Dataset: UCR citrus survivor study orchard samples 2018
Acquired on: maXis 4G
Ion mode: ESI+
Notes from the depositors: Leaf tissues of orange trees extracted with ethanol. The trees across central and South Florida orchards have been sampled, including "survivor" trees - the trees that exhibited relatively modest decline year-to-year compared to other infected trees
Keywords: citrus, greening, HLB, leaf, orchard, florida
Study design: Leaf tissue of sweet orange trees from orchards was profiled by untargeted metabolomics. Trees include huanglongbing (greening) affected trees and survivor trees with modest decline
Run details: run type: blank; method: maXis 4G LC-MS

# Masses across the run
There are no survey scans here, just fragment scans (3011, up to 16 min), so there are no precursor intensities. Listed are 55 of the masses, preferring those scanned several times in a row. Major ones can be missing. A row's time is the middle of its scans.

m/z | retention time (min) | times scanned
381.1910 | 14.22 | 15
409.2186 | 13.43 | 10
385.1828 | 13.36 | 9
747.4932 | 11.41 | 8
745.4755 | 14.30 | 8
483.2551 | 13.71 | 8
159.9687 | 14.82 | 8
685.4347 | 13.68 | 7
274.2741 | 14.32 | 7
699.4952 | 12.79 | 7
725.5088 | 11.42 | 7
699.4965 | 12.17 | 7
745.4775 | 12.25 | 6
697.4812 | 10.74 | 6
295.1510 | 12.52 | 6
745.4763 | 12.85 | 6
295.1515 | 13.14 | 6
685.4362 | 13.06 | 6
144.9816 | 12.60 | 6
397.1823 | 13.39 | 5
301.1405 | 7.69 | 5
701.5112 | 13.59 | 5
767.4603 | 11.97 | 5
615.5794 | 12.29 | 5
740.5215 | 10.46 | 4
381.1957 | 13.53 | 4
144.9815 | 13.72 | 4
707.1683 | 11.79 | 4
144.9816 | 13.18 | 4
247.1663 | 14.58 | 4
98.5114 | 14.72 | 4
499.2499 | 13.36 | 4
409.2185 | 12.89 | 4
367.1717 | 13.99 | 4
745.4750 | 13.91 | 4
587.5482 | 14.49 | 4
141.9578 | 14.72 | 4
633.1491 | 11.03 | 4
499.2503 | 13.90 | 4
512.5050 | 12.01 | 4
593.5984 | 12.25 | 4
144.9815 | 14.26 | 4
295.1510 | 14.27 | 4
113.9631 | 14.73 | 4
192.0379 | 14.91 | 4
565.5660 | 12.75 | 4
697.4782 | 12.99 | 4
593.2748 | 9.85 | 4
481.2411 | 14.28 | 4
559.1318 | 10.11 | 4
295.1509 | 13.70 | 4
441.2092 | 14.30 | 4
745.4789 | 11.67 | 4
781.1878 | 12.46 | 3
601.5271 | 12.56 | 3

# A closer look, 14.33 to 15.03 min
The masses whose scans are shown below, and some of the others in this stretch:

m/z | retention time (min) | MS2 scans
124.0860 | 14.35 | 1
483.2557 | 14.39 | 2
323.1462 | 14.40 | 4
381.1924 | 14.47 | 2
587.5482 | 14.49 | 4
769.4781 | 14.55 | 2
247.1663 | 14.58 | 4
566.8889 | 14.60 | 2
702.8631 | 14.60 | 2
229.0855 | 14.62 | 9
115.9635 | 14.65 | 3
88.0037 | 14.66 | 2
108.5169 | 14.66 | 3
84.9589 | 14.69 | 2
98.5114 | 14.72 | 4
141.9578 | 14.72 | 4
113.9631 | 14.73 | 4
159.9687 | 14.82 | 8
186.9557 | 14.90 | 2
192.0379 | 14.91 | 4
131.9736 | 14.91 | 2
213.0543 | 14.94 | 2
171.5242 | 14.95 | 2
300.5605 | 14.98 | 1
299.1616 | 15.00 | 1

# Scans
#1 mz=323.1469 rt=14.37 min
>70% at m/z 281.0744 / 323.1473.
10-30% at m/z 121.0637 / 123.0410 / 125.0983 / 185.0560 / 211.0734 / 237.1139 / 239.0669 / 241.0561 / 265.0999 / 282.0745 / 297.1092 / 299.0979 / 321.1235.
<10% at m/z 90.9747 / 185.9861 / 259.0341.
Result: Tentative composition C15H24NaO6+. A better scan would help confirm this.

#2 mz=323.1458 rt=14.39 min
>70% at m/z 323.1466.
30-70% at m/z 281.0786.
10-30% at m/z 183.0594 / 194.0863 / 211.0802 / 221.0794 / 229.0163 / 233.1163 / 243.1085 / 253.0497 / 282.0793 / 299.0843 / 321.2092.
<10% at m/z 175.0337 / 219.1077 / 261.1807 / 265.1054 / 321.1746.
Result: Tentative composition C15H24NaO6+. A better scan would help confirm this. Some main peaks are unassigned, so the spectrum may be mixed.

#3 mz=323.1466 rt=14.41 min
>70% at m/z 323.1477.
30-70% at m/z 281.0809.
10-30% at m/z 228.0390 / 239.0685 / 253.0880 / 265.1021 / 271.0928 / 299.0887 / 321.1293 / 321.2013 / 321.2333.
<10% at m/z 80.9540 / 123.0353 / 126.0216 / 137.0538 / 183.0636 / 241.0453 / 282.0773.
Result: Tentative composition C15H24NaO6+. A better scan would help confirm this.

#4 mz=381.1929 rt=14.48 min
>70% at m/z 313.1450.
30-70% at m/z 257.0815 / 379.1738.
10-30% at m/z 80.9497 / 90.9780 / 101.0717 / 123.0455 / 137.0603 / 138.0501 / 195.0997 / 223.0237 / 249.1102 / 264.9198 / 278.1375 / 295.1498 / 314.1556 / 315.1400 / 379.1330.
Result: Low-mass fragments fit 137.0603 C8H9O2+, 101.0717 C4H9N2O+. No confident formula. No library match.

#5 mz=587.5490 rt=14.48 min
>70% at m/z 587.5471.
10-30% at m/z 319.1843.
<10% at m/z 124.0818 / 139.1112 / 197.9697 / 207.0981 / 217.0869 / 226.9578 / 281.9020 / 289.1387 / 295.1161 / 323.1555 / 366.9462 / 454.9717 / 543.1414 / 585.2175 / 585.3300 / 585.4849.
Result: Tentative composition C36H72N2NaO2+. Another ion of the same compound would help confirm this.

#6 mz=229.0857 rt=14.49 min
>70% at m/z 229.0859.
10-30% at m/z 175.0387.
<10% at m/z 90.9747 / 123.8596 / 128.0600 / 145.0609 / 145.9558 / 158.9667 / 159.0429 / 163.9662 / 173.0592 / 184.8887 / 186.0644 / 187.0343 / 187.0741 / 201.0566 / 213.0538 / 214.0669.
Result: The ion is C14H13O3+.

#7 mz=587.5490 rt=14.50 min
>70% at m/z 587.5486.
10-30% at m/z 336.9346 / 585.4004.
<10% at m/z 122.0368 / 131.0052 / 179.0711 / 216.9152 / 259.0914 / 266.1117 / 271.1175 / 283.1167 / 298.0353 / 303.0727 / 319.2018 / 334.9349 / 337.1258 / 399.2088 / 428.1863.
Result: Tentative composition C36H72N2NaO2+. Another ion of the same compound would help confirm this.

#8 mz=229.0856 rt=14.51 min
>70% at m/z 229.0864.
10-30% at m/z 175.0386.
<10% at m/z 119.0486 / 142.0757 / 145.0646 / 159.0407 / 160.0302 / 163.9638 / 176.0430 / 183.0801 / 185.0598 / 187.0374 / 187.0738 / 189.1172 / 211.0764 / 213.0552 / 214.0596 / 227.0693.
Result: The ion is C14H13O3+.

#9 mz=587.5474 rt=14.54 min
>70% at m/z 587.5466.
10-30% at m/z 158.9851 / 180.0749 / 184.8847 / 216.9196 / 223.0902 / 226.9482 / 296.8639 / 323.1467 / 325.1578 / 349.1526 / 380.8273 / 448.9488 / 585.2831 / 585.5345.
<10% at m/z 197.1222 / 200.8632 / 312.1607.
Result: The ion is C36H72N2NaO2+. Another ion of the same compound would help confirm this. Some main peaks are unassigned, so the spectrum may be mixed.

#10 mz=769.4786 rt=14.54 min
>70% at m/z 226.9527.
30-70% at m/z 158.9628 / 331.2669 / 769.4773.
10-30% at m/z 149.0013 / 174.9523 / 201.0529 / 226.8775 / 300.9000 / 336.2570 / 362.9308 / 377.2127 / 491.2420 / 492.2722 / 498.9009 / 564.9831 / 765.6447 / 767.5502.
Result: No confident formula. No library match.

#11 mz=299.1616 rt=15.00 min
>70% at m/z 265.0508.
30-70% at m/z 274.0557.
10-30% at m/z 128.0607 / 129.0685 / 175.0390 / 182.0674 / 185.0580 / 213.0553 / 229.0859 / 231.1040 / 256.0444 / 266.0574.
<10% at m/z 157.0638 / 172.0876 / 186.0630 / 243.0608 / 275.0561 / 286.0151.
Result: Tentative composition C17H24NaO3+. Some main peaks are unassigned, so the spectrum may be mixed.

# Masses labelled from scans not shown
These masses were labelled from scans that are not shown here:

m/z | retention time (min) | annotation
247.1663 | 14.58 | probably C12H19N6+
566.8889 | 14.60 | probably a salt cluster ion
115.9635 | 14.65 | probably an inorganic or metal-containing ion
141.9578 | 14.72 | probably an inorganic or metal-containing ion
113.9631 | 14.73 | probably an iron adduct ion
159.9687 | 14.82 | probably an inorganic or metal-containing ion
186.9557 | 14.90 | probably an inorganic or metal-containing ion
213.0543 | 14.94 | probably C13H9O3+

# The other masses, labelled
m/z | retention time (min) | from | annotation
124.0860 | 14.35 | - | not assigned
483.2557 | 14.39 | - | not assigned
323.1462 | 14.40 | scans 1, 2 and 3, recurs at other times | tentatively C15H24NaO6+ (perhaps background, or a peak's tail)
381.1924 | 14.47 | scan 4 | not assigned
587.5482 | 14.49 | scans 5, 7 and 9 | tentatively C36H72N2NaO2+
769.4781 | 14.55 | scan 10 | not assigned
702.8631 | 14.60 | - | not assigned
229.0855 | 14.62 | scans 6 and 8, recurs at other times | probably C14H13O3+ (perhaps background, or a peak's tail)
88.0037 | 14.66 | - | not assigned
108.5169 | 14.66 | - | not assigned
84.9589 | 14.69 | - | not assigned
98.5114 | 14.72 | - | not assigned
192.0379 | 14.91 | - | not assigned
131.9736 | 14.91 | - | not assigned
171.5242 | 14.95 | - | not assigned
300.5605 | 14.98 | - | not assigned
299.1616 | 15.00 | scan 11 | tentatively C17H24NaO3+ (the spectrum may be mixed)